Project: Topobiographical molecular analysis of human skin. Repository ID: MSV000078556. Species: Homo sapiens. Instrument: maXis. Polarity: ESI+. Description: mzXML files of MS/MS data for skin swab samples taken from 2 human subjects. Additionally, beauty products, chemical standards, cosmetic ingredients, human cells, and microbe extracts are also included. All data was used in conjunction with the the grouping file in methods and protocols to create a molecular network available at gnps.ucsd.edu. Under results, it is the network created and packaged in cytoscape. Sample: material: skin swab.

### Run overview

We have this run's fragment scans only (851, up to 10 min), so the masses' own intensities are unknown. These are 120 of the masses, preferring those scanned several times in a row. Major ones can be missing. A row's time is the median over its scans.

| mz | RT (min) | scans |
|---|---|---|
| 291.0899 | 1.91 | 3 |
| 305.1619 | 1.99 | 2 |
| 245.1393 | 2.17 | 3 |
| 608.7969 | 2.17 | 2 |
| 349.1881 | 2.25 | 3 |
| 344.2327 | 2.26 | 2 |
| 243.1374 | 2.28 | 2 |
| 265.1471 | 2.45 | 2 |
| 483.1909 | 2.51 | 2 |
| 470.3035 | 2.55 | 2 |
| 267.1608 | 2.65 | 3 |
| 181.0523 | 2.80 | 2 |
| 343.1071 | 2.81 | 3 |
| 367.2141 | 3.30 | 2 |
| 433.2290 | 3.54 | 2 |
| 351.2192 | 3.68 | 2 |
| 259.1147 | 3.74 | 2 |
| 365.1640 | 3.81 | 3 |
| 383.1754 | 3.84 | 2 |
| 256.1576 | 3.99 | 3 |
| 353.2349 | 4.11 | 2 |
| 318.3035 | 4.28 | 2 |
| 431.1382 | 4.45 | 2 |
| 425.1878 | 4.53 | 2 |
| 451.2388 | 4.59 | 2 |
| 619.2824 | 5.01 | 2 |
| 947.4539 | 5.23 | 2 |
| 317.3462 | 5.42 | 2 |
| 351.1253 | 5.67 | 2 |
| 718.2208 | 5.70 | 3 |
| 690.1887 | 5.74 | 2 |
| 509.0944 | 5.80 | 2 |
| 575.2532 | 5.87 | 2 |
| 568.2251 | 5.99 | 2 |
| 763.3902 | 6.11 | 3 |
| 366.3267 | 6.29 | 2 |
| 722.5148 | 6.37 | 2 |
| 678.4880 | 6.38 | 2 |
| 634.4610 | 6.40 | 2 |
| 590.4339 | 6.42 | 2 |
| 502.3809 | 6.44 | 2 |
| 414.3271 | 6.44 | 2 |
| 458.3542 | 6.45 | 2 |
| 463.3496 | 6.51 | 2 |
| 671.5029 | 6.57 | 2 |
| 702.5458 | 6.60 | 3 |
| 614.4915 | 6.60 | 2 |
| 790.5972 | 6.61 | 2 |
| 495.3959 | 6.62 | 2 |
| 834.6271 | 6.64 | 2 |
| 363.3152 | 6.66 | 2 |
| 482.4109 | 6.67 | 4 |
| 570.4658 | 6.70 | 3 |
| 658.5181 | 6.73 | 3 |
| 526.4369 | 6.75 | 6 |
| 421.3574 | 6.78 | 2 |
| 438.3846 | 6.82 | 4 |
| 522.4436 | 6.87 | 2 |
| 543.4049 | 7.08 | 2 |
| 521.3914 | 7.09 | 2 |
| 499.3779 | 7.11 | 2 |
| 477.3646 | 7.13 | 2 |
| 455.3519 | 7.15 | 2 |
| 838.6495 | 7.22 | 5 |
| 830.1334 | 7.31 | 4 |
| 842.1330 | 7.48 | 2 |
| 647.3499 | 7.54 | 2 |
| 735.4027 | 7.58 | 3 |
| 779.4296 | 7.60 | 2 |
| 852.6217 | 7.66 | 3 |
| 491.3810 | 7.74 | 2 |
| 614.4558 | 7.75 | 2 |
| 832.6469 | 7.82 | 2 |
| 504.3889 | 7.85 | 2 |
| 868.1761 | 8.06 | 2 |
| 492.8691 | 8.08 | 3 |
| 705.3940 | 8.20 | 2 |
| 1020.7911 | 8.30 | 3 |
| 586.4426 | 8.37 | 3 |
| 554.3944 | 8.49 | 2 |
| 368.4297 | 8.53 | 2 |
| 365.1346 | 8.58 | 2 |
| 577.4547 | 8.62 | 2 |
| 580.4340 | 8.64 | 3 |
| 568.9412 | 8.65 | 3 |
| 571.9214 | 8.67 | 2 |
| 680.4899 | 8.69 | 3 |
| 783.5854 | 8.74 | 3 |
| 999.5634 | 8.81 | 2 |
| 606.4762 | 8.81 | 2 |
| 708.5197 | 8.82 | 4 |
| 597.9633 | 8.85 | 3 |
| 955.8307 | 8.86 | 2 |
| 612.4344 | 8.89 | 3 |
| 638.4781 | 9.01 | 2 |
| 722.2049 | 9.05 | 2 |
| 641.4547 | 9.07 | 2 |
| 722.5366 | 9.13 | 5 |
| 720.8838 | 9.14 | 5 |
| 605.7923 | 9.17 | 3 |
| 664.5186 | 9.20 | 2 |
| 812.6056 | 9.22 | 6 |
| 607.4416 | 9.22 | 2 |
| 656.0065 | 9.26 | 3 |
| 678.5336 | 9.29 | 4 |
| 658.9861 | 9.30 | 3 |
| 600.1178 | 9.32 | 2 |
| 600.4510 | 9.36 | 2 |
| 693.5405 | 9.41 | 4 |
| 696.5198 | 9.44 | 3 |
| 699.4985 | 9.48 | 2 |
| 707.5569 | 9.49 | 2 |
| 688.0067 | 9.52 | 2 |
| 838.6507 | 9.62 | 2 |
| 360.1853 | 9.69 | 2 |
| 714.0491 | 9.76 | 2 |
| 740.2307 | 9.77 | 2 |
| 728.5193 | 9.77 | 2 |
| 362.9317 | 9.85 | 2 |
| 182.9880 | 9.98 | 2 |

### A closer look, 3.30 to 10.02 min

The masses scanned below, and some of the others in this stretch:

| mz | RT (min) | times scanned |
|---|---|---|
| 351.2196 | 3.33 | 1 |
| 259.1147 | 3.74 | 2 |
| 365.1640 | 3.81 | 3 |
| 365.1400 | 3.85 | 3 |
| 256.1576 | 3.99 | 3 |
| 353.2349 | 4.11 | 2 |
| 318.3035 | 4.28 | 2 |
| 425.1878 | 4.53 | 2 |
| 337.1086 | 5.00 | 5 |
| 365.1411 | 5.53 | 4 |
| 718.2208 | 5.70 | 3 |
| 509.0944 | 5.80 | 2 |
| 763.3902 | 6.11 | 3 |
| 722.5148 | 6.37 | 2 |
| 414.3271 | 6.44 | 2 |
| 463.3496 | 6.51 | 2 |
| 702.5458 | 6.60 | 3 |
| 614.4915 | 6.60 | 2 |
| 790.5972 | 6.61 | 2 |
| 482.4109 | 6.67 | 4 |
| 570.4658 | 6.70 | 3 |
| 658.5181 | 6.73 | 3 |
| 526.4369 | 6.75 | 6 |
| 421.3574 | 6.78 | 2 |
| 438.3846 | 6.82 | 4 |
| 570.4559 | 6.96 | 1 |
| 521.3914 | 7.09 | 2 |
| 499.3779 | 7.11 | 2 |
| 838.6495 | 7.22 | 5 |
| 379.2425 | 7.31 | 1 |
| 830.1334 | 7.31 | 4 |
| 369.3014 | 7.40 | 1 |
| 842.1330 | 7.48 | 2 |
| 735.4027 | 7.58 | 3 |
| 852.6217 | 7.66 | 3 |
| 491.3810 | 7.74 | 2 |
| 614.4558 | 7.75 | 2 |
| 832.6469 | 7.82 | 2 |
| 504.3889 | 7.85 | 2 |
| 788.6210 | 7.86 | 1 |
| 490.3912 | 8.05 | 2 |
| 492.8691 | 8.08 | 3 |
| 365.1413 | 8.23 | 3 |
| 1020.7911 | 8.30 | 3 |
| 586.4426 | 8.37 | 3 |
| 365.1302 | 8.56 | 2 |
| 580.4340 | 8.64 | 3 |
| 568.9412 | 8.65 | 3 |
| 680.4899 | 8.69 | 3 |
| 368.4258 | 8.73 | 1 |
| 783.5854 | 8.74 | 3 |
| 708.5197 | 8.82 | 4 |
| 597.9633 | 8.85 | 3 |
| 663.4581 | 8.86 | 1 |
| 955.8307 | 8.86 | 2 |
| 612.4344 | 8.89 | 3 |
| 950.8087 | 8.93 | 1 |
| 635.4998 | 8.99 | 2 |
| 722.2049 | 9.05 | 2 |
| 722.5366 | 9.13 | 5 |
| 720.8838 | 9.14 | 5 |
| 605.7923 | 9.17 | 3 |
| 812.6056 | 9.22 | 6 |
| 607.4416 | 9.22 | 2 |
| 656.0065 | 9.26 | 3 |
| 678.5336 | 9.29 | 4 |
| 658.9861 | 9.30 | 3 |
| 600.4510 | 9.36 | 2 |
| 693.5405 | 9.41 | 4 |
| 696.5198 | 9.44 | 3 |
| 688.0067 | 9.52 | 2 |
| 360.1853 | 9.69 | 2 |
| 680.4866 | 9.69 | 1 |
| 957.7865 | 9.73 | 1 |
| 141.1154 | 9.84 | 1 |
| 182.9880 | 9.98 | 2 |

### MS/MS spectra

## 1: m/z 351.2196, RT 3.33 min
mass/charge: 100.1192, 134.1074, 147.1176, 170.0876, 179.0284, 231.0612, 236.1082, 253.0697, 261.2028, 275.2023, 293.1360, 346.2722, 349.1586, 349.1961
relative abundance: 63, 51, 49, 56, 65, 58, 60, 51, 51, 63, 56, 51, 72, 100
Tentative composition C20H31O5+. This scan alone may not settle the call.

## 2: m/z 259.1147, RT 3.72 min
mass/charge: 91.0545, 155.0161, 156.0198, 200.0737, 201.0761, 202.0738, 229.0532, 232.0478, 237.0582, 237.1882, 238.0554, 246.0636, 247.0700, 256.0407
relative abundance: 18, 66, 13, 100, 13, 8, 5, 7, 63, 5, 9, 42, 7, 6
Tentative composition C12H19O6+. Another ion of the same compound would help confirm this. Much of the strong signal is not assigned to this ion.

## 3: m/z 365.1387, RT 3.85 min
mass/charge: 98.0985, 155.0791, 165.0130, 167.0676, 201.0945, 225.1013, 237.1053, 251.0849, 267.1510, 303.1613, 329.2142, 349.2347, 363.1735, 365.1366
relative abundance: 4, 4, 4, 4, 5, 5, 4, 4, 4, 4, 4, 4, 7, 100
The ion is C20H22NaO5+. Another ion of the same compound would help confirm this.

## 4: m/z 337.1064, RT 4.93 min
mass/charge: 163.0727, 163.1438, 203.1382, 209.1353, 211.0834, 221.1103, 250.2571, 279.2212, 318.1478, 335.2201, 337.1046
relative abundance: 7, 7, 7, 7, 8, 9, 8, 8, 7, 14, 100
Tentative composition C18H18NaO5+. Another ion of the same compound would help confirm this.

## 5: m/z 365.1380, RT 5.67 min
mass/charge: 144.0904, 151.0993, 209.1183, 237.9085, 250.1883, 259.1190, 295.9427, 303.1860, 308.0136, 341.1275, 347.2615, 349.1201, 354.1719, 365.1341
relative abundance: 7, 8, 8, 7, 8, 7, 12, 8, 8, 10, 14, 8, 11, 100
Tentative composition C20H22NaO5+. Another ion of the same compound would help confirm this.

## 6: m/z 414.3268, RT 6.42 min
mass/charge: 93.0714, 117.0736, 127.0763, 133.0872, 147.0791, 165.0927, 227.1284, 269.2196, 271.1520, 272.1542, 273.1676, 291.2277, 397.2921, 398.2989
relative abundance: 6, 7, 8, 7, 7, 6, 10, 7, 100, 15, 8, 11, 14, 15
Likely formula C23H40O5 ([M+NH4]+, ion C23H44NO5+). (p = 0.90).
Candidates for C23H40O5 [M+NH4]+, with the chance of each: CCCCCCC(C)(C)c1ccc(OCCOCCOCCOCCO)cc1 49%; nonoxynol 4, CCCCCCCCCc1ccc(OCCOCCOCCOCCO)cc1 11%; not listed 40%
Assigned peaks: m/z 127.0763 C7H11O2+; m/z 147.0791 C10H11O+; m/z 227.1284 C12H19O4+; m/z 271.1520 C14H23O5+; m/z 273.1676 C14H25O5+; m/z 397.2921 C23H41O5+ (loss of NH3)

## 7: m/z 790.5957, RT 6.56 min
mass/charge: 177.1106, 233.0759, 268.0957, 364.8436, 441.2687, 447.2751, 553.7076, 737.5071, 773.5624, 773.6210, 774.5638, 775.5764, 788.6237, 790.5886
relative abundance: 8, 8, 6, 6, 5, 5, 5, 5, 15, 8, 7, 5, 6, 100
Tentative composition C39H84NO14+. This scan alone may not settle the call.

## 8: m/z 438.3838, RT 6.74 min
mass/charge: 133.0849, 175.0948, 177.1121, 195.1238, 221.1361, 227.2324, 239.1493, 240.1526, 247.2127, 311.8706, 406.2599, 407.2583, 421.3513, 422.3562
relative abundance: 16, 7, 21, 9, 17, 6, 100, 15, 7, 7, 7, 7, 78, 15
Likely formula C23H48O6 ([M+NH4]+, ion C23H52NO6+). (p = 0.75). Likely class: Organooxygen compounds.
Candidates for C23H48O6 [M+NH4]+, with the chance of each: 2-[2-[2-[2-(2-tridecoxyethoxy)ethoxy]ethoxy]ethoxy]ethanol, CCCCCCCCCCCCCOCCOCCOCCOCCOCCO 14%; CC(C)CCCCCCCCCCOCCOCCOCCOCCOCCO 4%; not listed 82%
Assigned peaks: m/z 175.0948 C8H15O4+; m/z 239.1493 C10H23O6+; m/z 421.3513 C23H49O6+ (loss of NH3)

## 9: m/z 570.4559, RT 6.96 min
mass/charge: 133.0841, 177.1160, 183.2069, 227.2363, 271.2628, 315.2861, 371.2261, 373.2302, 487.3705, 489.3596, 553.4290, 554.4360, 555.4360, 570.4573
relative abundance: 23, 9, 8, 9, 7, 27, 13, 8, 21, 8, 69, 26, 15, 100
Tentative composition C29H64NO9+. This scan alone may not settle the call.

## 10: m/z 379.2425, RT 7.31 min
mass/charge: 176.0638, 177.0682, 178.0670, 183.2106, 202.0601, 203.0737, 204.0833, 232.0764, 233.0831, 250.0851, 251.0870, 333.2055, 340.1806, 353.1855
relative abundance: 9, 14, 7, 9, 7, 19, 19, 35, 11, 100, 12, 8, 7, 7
Likely Octocrylene, CCCCC(CC)COC(=O)C(C#N)=C(c1ccccc1)c1ccccc1 (C24H27NO2, [M+NH4]+). (p = 0.75). Likely class: Benzene and substituted derivatives.
Candidates for C24H27NO2 [M+NH4]+, with the chance of each: Octocrylene, CCCCC(CC)COC(=O)C(C#N)=C(c1ccccc1)c1ccccc1 75%; octan-2-yl 2-cyano-3,3-diphenylprop-2-enoate, CCCCCCC(C)OC(=O)C(C#N)=C(c1ccccc1)c1ccccc1 4%; not listed 21%
Assigned peaks: m/z 177.0682 C14H9+; m/z 250.0851 C16H12NO2+

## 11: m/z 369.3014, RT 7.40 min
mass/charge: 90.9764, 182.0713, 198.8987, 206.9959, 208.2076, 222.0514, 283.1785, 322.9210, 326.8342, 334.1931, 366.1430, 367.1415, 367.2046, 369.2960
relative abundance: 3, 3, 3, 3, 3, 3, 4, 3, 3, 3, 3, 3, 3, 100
Tentative composition C22H41O4+. This scan alone may not settle the call.

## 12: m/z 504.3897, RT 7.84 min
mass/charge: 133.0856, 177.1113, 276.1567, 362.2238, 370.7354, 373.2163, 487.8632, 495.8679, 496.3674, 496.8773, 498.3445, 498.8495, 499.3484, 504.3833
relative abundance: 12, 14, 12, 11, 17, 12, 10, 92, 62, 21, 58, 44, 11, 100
The ion is C27H54NO7+. This scan alone may not settle the call. Much of the strong signal is not assigned to this ion.

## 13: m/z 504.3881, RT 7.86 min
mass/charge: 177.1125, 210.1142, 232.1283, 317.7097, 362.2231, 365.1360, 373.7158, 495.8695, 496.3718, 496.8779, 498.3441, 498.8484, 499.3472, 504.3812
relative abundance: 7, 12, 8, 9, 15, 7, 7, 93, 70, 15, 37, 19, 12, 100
The ion is C27H54NO7+. This scan alone may not settle the call. Much of the strong signal is not assigned to this ion.

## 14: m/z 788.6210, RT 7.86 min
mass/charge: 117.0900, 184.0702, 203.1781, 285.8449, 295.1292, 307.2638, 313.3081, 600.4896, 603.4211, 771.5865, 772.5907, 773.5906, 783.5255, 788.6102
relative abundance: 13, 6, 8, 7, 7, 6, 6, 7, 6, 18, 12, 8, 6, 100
Tentatively the lipid PC 36:1 (C44H86NO8P, [M+H]+). (p = 0.52).
Assigned peaks: m/z 117.0900 C6H13O2+; m/z 184.0702 C5H15NO4P+; m/z 203.1781 C15H23+; m/z 307.2638 C20H35O2+; m/z 313.3081 C20H41O2+; m/z 771.5865 C44H84O8P+ (loss of NH3); m/z 788.6102 precursor

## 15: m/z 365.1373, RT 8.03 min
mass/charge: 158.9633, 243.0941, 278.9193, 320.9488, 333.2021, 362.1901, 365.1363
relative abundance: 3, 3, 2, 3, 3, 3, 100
Tentative composition C20H22NaO5+. Another ion of the same compound would help confirm this.

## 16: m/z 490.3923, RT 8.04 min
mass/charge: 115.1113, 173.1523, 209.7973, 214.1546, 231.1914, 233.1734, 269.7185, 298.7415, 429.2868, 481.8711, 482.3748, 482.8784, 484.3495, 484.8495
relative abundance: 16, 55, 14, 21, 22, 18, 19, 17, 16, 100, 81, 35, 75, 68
Tentative composition C30H52NO4+. This scan alone may not settle the call. Much of the strong signal is not assigned to this ion.

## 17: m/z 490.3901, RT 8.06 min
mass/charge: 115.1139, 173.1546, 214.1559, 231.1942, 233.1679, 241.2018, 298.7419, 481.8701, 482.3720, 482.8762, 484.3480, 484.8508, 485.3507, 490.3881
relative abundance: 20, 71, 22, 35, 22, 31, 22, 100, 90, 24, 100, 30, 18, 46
Tentative composition C30H52NO4+. This scan alone may not settle the call. Much of the strong signal is not assigned to this ion.

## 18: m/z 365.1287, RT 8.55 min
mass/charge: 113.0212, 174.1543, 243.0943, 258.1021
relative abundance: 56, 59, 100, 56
Tentative composition C29H17+. May be an in-source fragment.

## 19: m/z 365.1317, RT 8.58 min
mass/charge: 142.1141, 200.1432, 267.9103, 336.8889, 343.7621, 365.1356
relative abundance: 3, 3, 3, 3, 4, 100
The ion is C20H22NaO5+. Another ion of the same compound would help confirm this.

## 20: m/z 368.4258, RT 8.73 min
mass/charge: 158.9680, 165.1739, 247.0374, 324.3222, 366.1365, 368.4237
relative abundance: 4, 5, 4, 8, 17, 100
Tentative composition C25H54N+.

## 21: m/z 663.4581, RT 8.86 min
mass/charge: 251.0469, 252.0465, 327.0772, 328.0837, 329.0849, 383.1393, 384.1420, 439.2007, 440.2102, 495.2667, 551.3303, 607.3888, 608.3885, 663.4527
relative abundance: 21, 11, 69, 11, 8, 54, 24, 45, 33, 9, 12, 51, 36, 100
Tentative composition C42H64O4P+. (p = 0.87).
Candidates for C42H63O4P [M+H]+, with the chance of each: Tris(2,4-di-tert-butylphenyl)phosphate, CC(C)(C)c1ccc(OP(=O)(Oc2ccc(C(C)(C)C)cc2C(C)(C)C)Oc2ccc(C(C)(C)C)cc2C(C)(C)C)c(C(C)(C)C)c1 15%; not listed 85%
Assigned peaks: m/z 383.1393 C22H24O4P+; m/z 439.2007 C26H32O4P+; m/z 495.2667 C30H40O4P+; m/z 551.3303 C34H48O4P+; m/z 607.3888 C38H56O4P+ (loss of C4H8); m/z 663.4527 precursor

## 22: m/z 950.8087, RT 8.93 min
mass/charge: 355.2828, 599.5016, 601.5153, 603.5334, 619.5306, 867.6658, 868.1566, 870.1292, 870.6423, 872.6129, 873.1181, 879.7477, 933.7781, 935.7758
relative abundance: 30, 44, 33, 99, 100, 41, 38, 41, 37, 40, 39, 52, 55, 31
Tentative composition C61H108NO6+. (p = 0.59).
Assigned peaks: m/z 355.2828 C21H39O4+; m/z 599.5016 C39H67O4+; m/z 601.5153 C39H69O4+; m/z 603.5334 C39H71O4+; m/z 619.5306 C39H71O5+; m/z 933.7781 C61H105O6+ (loss of NH3)

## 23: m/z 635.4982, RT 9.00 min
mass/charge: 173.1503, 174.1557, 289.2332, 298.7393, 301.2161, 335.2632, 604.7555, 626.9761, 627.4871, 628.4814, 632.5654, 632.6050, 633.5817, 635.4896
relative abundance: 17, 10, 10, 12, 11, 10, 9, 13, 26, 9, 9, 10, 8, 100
Tentative composition C37H67N2O6+. Another ion of the same compound would help confirm this.

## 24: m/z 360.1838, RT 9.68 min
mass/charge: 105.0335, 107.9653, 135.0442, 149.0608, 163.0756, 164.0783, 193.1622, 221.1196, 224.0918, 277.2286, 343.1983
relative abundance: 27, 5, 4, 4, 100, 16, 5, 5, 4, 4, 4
[M+NH4]+ of C20H22O5; probably Di(propylene glycol) dibenzoate, CC(COCC(C)OC(=O)c1ccccc1)OC(=O)c1ccccc1 or a near isomer. (p = 0.81). Likely class: Benzene and substituted derivatives.
Candidates for C20H22O5 [M+NH4]+, with the chance of each: Di(propylene glycol) dibenzoate, CC(COCC(C)OC(=O)c1ccccc1)OC(=O)c1ccccc1 34%; 2-(2-benzoyloxypropoxy)propyl benzoate, CC(COC(=O)c1ccccc1)OCC(C)OC(=O)c1ccccc1 14%; 2-(1-benzoyloxypropan-2-yloxy)propyl benzoate, CC(COC(=O)c1ccccc1)OC(C)COC(=O)c1ccccc1 6%; 3-(3-benzoyloxypropoxy)propyl benzoate, O=C(OCCCOCCCOC(=O)c1ccccc1)c1ccccc1 4%; not listed 42%
Assigned peaks: m/z 105.0335 C7H5O+; m/z 135.0442 C8H7O2+; m/z 163.0756 C10H11O2+

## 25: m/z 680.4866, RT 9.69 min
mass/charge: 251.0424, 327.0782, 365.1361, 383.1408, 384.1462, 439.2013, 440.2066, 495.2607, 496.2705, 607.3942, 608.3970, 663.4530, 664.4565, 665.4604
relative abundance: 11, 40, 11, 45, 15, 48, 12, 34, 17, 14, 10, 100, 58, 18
Likely Tris(2,4-di-tert-butylphenyl)phosphate, CC(C)(C)c1ccc(OP(=O)(Oc2ccc(C(C)(C)C)cc2C(C)(C)C)Oc2ccc(C(C)(C)C)cc2C(C)(C)C)c(C(C)(C)C)c1 (C42H63O4P, [M+NH4]+). (p = 0.82).
Candidates for C42H63O4P [M+NH4]+, with the chance of each: Tris(2,4-di-tert-butylphenyl)phosphate, CC(C)(C)c1ccc(OP(=O)(Oc2ccc(C(C)(C)C)cc2C(C)(C)C)Oc2ccc(C(C)(C)C)cc2C(C)(C)C)c(C(C)(C)C)c1 82%; not listed 18%
Assigned peaks: m/z 251.0424 C12H12O4P+; m/z 383.1408 C22H24O4P+; m/z 439.2013 C26H32O4P+; m/z 495.2607 C30H40O4P+; m/z 607.3942 C38H56O4P+ (loss of C4H11N); m/z 663.4530 C42H64O4P+ (loss of NH3)

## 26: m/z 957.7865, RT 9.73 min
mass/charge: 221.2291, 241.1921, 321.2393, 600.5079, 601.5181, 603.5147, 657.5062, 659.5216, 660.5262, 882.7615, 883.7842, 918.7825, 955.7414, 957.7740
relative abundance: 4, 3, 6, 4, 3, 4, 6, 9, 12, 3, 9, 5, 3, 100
Tentative composition C61H106NaO6+.

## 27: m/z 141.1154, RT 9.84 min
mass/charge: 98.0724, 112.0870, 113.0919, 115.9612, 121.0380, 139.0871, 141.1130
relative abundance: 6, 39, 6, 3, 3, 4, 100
[M+H]+ of C6H12N4; best candidate, uncertain: Methenamine, C1N2CN3CN1CN(C2)C3. (p = 0.60).
Candidates for C6H12N4 [M+H]+, with the chance of each: Methenamine, C1N2CN3CN1CN(C2)C3 60%; 1,3,5-triazatricyclo[3.3.1.03,7]nonan-7-amine, NC12CN3CN(CN1C3)C2 7%; 1,3,5,7-tetrazatricyclo[5.1.1.13,5]decane, C1N2CN1CN1CN(C1)C2 4%; not listed 29%
Assigned peaks: m/z 98.0724 C4H8N3+ (loss of C2H5N); m/z 112.0870 C5H10N3+ (loss of CH3N); m/z 141.1130 precursor

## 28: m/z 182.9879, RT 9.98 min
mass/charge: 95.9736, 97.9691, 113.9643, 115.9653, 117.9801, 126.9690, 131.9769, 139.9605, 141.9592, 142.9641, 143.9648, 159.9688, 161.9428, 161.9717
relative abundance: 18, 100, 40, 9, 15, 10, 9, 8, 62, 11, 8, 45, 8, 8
Likely inorganic or metal-containing ion. (p = 0.80)

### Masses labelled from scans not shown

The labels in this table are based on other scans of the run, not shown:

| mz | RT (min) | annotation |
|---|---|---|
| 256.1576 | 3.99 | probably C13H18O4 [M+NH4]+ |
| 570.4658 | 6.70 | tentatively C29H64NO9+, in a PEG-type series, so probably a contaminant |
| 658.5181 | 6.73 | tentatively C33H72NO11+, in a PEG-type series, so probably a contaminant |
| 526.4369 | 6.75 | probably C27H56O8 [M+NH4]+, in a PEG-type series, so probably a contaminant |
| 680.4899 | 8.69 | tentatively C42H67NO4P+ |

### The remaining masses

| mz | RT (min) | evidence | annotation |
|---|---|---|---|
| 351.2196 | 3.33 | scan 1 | tentatively C20H31O5+ |
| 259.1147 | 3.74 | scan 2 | tentatively C12H19O6+ (the spectrum may be mixed) |
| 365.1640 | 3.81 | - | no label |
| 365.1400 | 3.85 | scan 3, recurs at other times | probably C20H22NaO5+ (perhaps background, or a peak's tail) |
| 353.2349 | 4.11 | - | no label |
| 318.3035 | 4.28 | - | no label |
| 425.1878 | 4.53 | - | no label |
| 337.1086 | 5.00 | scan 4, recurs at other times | tentatively C18H18NaO5+ (perhaps background, or a peak's tail) |
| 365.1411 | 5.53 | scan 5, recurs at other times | tentatively C20H22NaO5+ (perhaps background, or a peak's tail) |
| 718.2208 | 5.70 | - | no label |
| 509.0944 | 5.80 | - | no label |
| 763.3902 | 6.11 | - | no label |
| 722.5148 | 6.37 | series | probably a PEG-type polymer or detergent, in a series with steps of C2H4O |
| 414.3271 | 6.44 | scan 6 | probably C23H40O5 [M+NH4]+, in a PEG-type series, so probably a contaminant |
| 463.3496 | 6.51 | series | probably a PEG-type polymer or detergent, in a series with steps of C2H4O |
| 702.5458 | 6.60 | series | probably a PEG-type polymer or detergent, in a series with steps of C2H4O |
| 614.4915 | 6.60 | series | probably a PEG-type polymer or detergent, in a series with steps of C2H4O |
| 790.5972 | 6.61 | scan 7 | tentatively C39H84NO14+, in a PEG-type series, so probably a contaminant |
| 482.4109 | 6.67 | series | probably a PEG-type polymer or detergent, in a series with steps of C2H4O |
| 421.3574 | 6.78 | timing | probably [M+H]+ of the molecule that gives 438.3846 (C23H48O6), in a PEG-type series, so probably a contaminant |
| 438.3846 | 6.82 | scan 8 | probably C23H48O6 [M+NH4]+, in a PEG-type series, so probably a contaminant |
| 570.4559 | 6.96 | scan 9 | tentatively C29H64NO9+ |
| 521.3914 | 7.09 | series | probably a PEG-type polymer or detergent, in a series with steps of C2H4O |
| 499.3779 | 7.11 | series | probably a PEG-type polymer or detergent, in a series with steps of C2H4O |
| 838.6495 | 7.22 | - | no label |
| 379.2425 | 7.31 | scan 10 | likely Octocrylene, C24H27NO2 [M+NH4]+, usually a lab contaminant |
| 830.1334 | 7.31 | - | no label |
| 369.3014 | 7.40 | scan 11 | tentatively C22H41O4+ |
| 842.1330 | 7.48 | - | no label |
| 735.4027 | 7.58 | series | probably a PEG-type polymer or detergent, in a series with steps of C2H4O |
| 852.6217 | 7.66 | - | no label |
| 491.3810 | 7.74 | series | probably a PEG-type polymer or detergent, in a series with steps of C2H4O |
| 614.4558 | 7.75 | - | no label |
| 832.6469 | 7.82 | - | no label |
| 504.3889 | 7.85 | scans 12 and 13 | probably C27H54NO7+ (the spectrum may be mixed) |
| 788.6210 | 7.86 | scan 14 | tentatively PC 36:1, C44H86NO8P [M+H]+ |
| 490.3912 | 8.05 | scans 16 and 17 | tentatively C30H52NO4+ (the spectrum may be mixed) |
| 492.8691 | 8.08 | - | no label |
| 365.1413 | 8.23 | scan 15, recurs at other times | tentatively C20H22NaO5+ (perhaps background, or a peak's tail) |
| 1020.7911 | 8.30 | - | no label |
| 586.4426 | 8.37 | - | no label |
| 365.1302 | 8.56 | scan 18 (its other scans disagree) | tentatively C29H17+ |
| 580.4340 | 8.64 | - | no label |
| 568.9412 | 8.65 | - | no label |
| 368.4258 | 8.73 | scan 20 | tentatively C25H54N+ |
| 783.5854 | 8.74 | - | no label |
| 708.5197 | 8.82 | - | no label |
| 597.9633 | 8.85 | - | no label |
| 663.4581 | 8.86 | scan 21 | tentatively C42H64O4P+ |
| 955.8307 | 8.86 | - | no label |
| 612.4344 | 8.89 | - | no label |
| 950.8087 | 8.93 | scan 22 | tentatively C61H108NO6+ |
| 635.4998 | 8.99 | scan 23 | tentatively C37H67N2O6+ |
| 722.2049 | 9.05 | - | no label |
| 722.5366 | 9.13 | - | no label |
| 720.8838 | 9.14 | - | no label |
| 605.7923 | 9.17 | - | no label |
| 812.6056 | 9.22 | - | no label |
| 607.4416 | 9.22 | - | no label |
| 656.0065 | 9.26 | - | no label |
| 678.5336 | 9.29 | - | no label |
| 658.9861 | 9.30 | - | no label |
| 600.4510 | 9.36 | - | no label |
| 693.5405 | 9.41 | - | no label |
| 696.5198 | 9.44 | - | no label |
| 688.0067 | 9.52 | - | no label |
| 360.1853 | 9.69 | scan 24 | likely Di(propylene glycol) dibenzoate or an isomer, C20H22O5 [M+NH4]+, usually a lab contaminant |
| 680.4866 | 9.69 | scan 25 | likely Tris(2,4-di-tert-butylphenyl)phosphate, C42H63O4P [M+NH4]+, usually a lab contaminant |
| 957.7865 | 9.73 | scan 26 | tentatively C61H106NaO6+ |
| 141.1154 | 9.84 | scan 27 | tentatively Methenamine, C6H12N4 [M+H]+, usually a lab contaminant |
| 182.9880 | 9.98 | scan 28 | probably an inorganic or metal-containing ion |

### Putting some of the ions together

- At 6.82 min, 2 masses probably come from one molecule, C23H48O6, in a PEG-type series, so probably a contaminant: 438.3846 [M+NH4]+ and 421.3574 [M+H]+.